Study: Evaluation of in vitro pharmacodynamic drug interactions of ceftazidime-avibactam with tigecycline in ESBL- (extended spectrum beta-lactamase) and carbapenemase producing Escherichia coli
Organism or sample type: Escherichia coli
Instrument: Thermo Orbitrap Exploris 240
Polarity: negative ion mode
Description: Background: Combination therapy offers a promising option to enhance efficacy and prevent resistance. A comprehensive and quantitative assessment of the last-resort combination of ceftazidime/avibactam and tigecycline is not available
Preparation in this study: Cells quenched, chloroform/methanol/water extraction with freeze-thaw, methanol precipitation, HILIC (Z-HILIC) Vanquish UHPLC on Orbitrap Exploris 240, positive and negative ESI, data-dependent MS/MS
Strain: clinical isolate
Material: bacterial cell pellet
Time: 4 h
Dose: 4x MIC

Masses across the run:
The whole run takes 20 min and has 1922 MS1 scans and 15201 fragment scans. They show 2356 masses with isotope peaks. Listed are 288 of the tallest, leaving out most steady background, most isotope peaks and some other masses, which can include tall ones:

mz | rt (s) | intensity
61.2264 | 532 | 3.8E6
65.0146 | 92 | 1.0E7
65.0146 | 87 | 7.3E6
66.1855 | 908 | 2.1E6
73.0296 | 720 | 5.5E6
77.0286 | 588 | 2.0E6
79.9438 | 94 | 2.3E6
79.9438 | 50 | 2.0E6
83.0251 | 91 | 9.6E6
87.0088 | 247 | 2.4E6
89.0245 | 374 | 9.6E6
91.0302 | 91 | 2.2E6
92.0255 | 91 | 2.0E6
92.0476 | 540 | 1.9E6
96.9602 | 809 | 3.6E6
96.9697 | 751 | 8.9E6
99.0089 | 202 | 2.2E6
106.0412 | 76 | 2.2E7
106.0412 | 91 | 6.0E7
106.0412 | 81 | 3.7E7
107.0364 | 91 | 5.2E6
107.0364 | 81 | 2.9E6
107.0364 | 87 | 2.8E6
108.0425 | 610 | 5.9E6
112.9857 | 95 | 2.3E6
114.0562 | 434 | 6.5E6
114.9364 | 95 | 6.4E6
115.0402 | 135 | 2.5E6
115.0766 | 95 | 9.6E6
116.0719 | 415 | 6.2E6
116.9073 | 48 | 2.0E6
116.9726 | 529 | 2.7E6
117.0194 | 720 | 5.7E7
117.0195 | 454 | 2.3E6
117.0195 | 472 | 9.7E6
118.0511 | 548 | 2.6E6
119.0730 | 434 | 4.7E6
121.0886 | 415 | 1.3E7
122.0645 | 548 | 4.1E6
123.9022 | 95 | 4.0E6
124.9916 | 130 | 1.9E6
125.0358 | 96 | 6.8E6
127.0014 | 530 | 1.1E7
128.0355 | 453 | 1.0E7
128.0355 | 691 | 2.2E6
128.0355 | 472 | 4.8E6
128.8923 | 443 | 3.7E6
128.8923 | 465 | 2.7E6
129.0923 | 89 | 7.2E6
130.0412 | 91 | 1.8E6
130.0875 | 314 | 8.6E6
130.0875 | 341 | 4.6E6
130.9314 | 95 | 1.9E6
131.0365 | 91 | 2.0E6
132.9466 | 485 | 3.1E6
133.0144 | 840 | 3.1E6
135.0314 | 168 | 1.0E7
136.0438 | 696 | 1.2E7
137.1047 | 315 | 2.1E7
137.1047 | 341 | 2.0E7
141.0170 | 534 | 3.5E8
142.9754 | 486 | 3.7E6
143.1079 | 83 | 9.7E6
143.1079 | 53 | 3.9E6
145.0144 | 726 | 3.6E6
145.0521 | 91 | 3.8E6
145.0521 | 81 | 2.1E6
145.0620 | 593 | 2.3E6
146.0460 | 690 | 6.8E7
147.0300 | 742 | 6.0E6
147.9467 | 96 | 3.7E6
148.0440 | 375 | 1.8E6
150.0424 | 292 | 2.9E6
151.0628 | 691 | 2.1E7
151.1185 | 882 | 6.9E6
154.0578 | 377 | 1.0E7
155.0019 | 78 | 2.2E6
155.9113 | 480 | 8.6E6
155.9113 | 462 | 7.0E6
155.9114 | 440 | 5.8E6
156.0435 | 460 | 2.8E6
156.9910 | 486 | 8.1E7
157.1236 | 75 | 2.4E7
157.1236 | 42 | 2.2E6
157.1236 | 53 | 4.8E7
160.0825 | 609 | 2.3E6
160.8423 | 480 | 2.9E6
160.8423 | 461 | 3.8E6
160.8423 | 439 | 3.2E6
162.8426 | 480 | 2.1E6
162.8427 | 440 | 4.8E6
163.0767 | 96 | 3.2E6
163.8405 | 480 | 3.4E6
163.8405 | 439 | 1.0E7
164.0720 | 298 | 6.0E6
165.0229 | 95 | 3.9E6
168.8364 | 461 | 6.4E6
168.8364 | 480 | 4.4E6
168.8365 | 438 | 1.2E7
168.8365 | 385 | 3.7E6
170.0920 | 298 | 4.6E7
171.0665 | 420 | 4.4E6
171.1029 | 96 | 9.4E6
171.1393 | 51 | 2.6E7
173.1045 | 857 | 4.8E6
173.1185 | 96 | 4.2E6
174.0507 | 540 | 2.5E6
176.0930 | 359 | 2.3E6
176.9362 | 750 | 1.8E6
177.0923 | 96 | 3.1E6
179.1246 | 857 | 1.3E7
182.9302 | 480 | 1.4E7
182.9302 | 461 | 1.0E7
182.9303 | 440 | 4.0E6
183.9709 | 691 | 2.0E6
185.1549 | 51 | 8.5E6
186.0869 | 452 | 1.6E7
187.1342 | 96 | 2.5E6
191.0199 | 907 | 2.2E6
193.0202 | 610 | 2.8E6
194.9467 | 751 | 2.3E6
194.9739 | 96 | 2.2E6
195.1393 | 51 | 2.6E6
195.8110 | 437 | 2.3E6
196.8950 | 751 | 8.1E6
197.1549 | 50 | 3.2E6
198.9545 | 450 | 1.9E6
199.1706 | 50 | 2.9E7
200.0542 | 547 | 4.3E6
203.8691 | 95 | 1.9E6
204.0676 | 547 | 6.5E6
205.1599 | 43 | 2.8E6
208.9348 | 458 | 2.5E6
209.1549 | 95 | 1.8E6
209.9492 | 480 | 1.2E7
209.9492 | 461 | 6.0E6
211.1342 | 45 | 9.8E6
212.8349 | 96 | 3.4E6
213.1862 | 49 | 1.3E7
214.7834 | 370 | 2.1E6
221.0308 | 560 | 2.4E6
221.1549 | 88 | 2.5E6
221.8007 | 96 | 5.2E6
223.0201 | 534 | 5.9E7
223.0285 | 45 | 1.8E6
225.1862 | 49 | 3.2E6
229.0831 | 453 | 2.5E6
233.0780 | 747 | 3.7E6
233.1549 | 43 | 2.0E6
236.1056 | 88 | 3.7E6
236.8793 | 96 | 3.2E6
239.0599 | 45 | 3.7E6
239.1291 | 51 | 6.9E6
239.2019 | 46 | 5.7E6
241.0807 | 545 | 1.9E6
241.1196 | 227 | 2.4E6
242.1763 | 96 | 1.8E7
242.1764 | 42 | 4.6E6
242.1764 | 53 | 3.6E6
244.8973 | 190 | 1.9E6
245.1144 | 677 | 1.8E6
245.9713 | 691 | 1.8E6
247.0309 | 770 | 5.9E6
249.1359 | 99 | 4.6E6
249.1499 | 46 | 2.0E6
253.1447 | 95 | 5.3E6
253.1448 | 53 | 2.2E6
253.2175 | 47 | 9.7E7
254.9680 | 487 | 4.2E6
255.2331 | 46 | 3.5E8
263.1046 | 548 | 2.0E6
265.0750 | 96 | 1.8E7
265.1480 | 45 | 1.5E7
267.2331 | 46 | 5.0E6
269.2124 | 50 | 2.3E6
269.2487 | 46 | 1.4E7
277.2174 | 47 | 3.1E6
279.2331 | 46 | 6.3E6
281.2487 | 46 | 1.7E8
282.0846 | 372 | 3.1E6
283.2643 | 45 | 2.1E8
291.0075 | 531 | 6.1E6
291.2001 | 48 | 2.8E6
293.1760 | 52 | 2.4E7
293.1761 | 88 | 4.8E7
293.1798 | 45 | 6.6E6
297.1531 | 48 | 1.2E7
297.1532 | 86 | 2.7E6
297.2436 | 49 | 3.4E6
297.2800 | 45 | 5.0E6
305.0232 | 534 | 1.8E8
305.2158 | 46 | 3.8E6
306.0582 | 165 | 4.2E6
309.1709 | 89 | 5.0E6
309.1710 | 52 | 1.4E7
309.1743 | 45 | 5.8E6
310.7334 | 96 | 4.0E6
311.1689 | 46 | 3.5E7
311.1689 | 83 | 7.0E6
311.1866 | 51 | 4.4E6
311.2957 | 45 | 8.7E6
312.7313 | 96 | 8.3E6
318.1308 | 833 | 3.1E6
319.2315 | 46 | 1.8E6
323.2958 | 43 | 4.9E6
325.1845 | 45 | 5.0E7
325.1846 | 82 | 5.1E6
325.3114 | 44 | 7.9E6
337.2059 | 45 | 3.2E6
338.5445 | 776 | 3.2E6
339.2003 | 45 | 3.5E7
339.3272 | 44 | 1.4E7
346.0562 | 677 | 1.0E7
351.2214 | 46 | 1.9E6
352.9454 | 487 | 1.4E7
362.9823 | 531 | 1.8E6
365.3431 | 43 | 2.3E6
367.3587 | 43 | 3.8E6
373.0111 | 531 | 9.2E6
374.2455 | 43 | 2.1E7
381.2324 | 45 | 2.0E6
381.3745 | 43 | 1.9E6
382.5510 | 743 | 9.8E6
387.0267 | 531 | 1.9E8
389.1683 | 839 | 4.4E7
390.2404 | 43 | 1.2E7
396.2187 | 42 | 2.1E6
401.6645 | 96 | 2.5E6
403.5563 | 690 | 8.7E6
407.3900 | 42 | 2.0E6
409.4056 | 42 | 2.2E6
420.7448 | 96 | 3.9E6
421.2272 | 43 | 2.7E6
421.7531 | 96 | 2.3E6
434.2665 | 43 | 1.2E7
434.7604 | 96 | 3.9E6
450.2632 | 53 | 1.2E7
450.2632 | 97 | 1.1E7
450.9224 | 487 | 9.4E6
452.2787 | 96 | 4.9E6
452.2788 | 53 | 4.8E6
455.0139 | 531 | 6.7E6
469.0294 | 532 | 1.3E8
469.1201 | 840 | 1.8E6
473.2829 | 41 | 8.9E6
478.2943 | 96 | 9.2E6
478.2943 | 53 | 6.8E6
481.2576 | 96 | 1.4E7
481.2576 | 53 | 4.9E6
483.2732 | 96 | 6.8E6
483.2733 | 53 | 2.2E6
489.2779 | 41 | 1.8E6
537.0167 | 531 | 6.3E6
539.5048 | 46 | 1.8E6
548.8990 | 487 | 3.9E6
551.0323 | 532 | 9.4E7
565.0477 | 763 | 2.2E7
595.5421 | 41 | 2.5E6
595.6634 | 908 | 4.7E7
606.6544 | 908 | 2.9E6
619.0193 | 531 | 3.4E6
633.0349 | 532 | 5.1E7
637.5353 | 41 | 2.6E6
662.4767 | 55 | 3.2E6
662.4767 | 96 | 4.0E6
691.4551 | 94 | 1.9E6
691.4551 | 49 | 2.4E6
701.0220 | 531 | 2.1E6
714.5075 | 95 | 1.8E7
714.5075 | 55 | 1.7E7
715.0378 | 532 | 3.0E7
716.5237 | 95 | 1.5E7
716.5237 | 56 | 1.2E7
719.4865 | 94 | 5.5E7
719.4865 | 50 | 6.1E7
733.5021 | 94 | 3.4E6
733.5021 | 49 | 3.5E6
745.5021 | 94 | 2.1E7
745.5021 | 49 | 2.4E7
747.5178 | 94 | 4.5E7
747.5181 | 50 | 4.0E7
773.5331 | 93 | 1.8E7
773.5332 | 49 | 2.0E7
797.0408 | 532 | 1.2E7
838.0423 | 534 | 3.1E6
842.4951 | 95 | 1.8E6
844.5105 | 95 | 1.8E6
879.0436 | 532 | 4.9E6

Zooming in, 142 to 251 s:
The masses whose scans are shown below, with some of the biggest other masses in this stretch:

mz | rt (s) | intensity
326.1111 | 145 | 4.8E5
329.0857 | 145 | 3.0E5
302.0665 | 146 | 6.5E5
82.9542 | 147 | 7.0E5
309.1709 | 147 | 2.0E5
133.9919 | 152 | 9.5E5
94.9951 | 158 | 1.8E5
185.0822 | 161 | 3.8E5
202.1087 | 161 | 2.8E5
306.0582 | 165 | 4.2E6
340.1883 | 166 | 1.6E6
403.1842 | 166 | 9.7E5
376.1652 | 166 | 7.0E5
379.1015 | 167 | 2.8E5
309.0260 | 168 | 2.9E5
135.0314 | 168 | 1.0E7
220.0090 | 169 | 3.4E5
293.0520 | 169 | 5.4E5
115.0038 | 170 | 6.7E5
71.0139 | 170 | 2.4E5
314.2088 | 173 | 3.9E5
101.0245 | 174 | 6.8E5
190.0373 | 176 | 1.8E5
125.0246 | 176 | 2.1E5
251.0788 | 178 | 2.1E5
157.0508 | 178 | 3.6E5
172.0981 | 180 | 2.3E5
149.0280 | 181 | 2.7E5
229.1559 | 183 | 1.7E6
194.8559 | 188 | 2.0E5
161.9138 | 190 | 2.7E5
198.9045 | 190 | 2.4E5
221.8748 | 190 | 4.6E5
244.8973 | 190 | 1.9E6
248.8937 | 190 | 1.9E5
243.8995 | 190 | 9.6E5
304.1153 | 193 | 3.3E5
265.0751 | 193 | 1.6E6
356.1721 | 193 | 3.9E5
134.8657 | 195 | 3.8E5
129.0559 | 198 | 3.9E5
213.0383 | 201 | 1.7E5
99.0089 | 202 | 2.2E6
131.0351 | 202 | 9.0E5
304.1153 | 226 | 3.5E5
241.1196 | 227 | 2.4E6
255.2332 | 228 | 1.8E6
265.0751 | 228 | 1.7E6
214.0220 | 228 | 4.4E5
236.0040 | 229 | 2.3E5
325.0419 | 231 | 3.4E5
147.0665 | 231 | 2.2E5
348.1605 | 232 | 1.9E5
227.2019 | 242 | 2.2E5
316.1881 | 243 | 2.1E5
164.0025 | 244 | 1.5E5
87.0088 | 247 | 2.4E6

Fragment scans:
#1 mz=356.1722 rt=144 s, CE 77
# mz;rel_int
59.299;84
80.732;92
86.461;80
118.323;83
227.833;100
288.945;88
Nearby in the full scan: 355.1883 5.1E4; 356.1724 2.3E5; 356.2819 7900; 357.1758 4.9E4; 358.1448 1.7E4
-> Tentative composition C17H26NO7-. A better scan would help confirm this. Much of the strong signal is not assigned to this ion.

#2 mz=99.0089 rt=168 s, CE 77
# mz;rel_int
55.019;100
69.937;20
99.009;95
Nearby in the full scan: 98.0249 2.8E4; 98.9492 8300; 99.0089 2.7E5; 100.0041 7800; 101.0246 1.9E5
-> Ion C4H3O3-, likely [M-H]- of C4H4O3; structure open. A better scan would help confirm this. Confidence 0.92.
Possible structures for C4H4O3 [M-H]- (probability):
- Succinic anhydride, O=C1CCC(=O)O1: 0.29
- 4-oxobut-3-enoic acid, O=C=CCC(=O)O: 0.04
- 3-methyloxirene-2-carboxylic acid, CC1=C(C(=O)O)O1: 0.04
- 2H-oxete-3-carboxylic acid, O=C(O)C1=COC1: 0.03
- other: 0.60
Fragment ions:
- 99.009 precursor
- 55.019 C3H3O- (loss of CO2)

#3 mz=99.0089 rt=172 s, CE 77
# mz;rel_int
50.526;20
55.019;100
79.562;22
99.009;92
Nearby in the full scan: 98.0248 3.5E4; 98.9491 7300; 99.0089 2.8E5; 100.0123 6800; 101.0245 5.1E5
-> Ion C4H3O3-, likely [M-H]- of C4H4O3; structure open. A better scan would help confirm this. Confidence 0.82.
Possible structures for C4H4O3 [M-H]- (probability):
- Succinic anhydride, O=C1CCC(=O)O1: 0.29
- O=C(O)C1C2OC21 (in silico): 0.03
- other: 0.68
Fragment ions:
- 99.009 precursor
- 55.019 C3H3O- (loss of CO2)

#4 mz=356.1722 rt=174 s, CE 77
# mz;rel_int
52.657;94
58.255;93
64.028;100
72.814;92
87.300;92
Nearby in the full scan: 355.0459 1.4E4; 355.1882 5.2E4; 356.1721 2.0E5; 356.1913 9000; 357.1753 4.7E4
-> Tentative composition C17H26NO7-. A better scan would help confirm this. Much of the strong signal is not assigned to this ion.

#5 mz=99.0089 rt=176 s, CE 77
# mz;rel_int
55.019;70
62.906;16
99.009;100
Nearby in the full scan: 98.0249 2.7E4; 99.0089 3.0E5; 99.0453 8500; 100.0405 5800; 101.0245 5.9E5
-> Ion C4H3O3-, likely [M-H]- of C4H4O3; structure open. A better scan would help confirm this. Confidence 0.82.
Possible structures for C4H4O3 [M-H]- (probability):
- Succinic anhydride, O=C1CCC(=O)O1: 0.29
- O=C(O)C1C2OC21 (in silico): 0.03
- other: 0.68
Fragment ions:
- 99.009 precursor
- 55.019 C3H3O- (loss of CO2)

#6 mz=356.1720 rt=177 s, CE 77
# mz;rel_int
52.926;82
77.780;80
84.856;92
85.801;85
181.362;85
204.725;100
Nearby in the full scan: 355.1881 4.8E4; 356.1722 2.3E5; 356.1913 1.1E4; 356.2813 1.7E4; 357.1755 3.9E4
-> Tentative composition C17H26NO7-. A better scan would help confirm this. Much of the strong signal is not assigned to this ion.

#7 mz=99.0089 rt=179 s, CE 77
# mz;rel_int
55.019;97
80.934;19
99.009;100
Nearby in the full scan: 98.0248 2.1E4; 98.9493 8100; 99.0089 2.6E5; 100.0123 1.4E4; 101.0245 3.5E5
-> Ion C4H3O3-, likely [M-H]- of C4H4O3; structure open. A better scan would help confirm this. Confidence 0.87.
Possible structures for C4H4O3 [M-H]- (probability):
- Succinic anhydride, O=C1CCC(=O)O1: 0.31
- other: 0.69
Fragment ions:
- 99.009 precursor
- 55.019 C3H3O- (loss of CO2)

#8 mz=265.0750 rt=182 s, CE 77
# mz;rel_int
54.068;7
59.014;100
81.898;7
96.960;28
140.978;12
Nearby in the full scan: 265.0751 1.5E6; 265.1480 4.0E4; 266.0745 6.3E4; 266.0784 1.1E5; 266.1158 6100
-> Ion C10H17O6S-, likely [M-H]- of C10H18O6S; structure open. A better scan would help confirm this. Confidence 0.72.
Fragment ions:
- 96.960 HO4S-
- 59.014 C2H3O2-

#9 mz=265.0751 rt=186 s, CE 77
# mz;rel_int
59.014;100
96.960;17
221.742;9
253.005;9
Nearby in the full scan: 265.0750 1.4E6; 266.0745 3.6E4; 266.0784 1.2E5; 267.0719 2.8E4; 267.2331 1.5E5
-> Tentative composition C10H17O6S-. Confidence 0.62.
Fragment ions:
- 96.960 HO4S-
- 59.014 C2H3O2-

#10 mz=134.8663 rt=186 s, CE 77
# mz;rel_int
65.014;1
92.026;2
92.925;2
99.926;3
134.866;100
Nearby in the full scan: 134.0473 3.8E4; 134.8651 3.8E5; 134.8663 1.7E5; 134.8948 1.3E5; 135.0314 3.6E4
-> Reads as inorganic or metal-containing ion. A better scan would help confirm this. Confidence 0.78.

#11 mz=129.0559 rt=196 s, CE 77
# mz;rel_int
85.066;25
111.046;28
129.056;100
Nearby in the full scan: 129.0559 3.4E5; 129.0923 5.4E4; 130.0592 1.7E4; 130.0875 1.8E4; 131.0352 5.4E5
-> Ion C6H9O3-, likely [M-H]- of C6H10O3; structure open. Confidence 0.97.
Possible structures for C6H10O3 [M-H]- (probability):
- 6-Oxohexanoic acid, O=CCCCCC(=O)O: 0.08
- 4-keto-n-caproic acid, CCC(=O)CCC(=O)O: 0.05
- 2-methyl-4-oxopentanoic acid, CC(=O)CC(C)C(=O)O: 0.03
- other: 0.84
Fragment ions:
- 129.056 precursor
- 111.046 C6H7O2- (loss of H2O)
- 85.066 C5H9O- (loss of CO2)

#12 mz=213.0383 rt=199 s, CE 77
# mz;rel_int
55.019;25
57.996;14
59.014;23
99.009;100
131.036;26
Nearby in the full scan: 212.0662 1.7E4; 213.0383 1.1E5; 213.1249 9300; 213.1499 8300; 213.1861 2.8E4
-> Not annotated.

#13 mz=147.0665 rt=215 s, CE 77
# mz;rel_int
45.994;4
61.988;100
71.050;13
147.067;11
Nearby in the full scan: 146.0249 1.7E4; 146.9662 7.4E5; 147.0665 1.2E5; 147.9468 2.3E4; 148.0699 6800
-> The ion is C6H11O4-. Much of the strong signal is not assigned to this ion. The spectrum may be mixed.

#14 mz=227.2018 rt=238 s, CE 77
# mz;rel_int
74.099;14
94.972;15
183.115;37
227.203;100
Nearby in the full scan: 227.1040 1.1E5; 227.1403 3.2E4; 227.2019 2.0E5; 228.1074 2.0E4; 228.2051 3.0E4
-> The ion is C14H27O2-.

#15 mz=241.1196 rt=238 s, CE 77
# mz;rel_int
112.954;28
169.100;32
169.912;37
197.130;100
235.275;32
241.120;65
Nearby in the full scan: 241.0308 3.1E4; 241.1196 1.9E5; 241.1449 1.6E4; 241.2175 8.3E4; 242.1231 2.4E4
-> Ion C11H17N2O4-, likely [M-H]- of C11H18N2O4; structure open.

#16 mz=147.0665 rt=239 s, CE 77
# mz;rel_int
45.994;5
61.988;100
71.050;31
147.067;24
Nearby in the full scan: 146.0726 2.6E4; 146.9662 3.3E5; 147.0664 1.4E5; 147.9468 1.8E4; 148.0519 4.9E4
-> The ion is C6H11O4-. Much of the strong signal is not assigned to this ion. The spectrum may be mixed.

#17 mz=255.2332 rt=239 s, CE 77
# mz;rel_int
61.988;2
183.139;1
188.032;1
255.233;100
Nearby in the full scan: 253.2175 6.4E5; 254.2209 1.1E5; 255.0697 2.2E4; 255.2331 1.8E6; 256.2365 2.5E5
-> The ion is C16H31O2-.

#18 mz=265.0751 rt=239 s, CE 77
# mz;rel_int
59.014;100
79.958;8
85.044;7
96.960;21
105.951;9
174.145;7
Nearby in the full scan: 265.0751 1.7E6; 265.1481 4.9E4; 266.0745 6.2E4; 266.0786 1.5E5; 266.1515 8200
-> The ion is C10H17O6S-. A better scan would help confirm this. Confidence 0.92.
Fragment ions:
- 96.960 HO4S-
- 59.014 C2H3O2-

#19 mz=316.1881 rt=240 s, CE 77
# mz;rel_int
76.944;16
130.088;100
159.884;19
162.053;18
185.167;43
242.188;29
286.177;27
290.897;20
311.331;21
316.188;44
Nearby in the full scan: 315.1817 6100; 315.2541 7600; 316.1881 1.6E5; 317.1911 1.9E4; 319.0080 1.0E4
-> Ion C14H26N3O5-, likely [M-H]- of C14H27N3O5; structure open. Confidence 0.95. Likely class: Carboxylic acids and derivatives.
Possible structures for C14H27N3O5 [M-H]- (probability):
- Ser-Val-Ile, CCC(C)C(NC(=O)C(NC(=O)C(N)CO)C(C)C)C(=O)O: 0.11
- Ser-Val-Leu, CC(C)CC(NC(=O)C(NC(=O)C(N)CO)C(C)C)C(=O)O: 0.07
- other: 0.82
Fragment ions:
- 316.188 precursor
- 286.177 C13H24N3O4- (loss of CH2O)
- 242.188 C12H24N3O2- (loss of C2H2O3)
- 185.167 C10H21N2O-
- 130.088 C6H12NO2-

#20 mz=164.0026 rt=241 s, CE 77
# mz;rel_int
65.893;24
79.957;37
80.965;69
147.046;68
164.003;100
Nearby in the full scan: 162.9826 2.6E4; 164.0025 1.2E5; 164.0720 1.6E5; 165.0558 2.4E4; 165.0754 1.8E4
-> Ion C4H6NO4S-, likely [M-H]- of C4H7NO4S; structure open. Confidence 0.88. The spectrum may be mixed.
Possible structures for C4H7NO4S [M-H]- (probability):
- 4-imino-1-oxobutane-2-sulfonic acid, N=CCC(C=O)S(=O)(=O)O: 0.08
- 5-oxopyrrolidine-2-sulfonic acid, O=C1CCC(S(=O)(=O)O)N1: 0.03
- other: 0.89
Fragment ions:
- 164.003 precursor
- 80.965 HO3S- (loss of C4H5NO)

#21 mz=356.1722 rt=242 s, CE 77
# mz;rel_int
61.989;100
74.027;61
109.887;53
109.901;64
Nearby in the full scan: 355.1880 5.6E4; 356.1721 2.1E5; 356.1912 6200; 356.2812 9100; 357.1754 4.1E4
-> Tentative composition C17H26NO7-. Much of the strong signal is not assigned to this ion.

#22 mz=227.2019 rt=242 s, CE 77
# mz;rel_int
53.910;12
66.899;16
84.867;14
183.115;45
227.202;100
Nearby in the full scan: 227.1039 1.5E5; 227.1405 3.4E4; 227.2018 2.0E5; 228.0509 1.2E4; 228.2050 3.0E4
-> The ion is C14H27O2-. The spectrum may be mixed.

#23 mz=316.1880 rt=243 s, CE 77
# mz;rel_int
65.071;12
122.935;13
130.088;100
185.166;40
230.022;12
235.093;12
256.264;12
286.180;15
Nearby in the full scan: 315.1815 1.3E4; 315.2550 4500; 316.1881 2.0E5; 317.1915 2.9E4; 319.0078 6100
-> Ion C14H26N3O5-, likely [M-H]- of C14H27N3O5; structure open. Confidence 0.93. Likely class: Carboxylic acids and derivatives. A better scan would help confirm this.
Possible structures for C14H27N3O5 [M-H]- (probability):
- Ser-Val-Ile, CCC(C)C(NC(=O)C(NC(=O)C(N)CO)C(C)C)C(=O)O: 0.10
- Ser-Val-Leu, CC(C)CC(NC(=O)C(NC(=O)C(N)CO)C(C)C)C(=O)O: 0.06
- other: 0.84
Fragment ions:
- 185.166 C10H21N2O-
- 130.088 C6H12NO2-

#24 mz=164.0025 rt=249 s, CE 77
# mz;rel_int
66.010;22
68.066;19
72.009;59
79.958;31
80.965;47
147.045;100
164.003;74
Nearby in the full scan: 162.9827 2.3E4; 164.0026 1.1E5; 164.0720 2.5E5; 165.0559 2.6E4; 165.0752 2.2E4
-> Tentative composition C4H6NO4S-. The spectrum may be mixed.

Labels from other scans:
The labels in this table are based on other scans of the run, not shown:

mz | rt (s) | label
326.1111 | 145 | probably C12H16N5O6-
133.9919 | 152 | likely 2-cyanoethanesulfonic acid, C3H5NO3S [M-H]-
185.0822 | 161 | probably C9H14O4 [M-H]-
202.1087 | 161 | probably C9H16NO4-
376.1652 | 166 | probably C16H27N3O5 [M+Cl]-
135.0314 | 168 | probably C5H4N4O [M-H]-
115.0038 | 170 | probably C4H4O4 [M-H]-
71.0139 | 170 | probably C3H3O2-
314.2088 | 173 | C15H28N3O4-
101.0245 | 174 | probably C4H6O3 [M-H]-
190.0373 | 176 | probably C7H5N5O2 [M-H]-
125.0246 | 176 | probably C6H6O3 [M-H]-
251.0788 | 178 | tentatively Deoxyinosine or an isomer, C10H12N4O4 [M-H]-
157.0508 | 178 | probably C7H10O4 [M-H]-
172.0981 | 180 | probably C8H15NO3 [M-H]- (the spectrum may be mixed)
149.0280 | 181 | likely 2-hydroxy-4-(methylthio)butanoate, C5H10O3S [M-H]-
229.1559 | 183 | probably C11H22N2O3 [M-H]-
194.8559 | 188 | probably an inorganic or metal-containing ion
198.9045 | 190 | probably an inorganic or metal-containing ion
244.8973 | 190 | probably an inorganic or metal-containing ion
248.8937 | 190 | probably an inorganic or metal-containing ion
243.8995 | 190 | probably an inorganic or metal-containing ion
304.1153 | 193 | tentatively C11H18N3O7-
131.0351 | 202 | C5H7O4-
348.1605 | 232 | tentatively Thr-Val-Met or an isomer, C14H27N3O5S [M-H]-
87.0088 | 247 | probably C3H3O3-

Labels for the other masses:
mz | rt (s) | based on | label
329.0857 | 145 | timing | probably [M+NO3]- of the molecule that gives 326.1111 (C10H13N5O4)
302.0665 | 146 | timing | probably [M+Cl]- of the molecule that gives 326.1111 (C10H13N5O4)
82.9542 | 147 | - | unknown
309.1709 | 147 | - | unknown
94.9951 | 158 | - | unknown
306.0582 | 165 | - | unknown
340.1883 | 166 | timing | probably [M-H]- of the molecule that gives 376.1652 (C16H27N3O5)
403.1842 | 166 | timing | probably [M+NO3]- of the molecule that gives 376.1652 (C16H27N3O5)
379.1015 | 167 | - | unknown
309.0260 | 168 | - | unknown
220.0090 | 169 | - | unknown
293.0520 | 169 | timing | probably [2M+Na-2H]- of the molecule that gives 135.0314 (C5H4N4O)
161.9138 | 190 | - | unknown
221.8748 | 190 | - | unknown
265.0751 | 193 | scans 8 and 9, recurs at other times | probably C10H18O6S [M-H]- (perhaps background, or a peak's tail)
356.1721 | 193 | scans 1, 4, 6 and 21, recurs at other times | tentatively C17H26NO7- (the spectrum may be mixed) (perhaps background, or a peak's tail)
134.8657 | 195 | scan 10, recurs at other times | probably an inorganic or metal-containing ion (perhaps background, or a peak's tail)
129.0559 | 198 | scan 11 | probably C6H10O3 [M-H]-
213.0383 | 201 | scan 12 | unknown
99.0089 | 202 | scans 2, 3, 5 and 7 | probably C4H4O3 [M-H]-
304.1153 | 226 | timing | probably [M+NO3]- of the molecule that gives 241.1196 (C11H18N2O4)
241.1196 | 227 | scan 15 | probably C11H18N2O4 [M-H]-
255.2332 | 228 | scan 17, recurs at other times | probably C16H31O2- (perhaps background, or a peak's tail)
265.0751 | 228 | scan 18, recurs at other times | probably C10H17O6S- (perhaps background, or a peak's tail)
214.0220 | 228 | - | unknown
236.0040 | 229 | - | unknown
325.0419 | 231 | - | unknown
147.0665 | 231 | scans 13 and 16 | probably C6H11O4- (the spectrum may be mixed)
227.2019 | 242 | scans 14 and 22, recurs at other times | probably C14H27O2- (perhaps background, or a peak's tail)
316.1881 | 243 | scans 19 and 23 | probably C14H27N3O5 [M-H]-
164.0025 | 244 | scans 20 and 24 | probably C4H7NO4S [M-H]- (the spectrum may be mixed)

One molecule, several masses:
- At 145 s, 3 masses probably come from one molecule, C10H13N5O4: 326.1111 [M+CH3COO]-, 302.0665 [M+Cl]- and 329.0857 [M+NO3]-.
- At 166 s, 3 masses probably come from one molecule, C16H27N3O5: 376.1652 [M+Cl]-, 340.1883 [M-H]- and 403.1842 [M+NO3]-.
- At 168 s, 2 masses probably come from one molecule, C5H4N4O: 135.0314 [M-H]- and 293.0520 [2M+Na-2H]-.
- At 227 s, 2 masses probably come from one molecule, C11H18N2O4: 241.1196 [M-H]- and 304.1153 [M+NO3]-.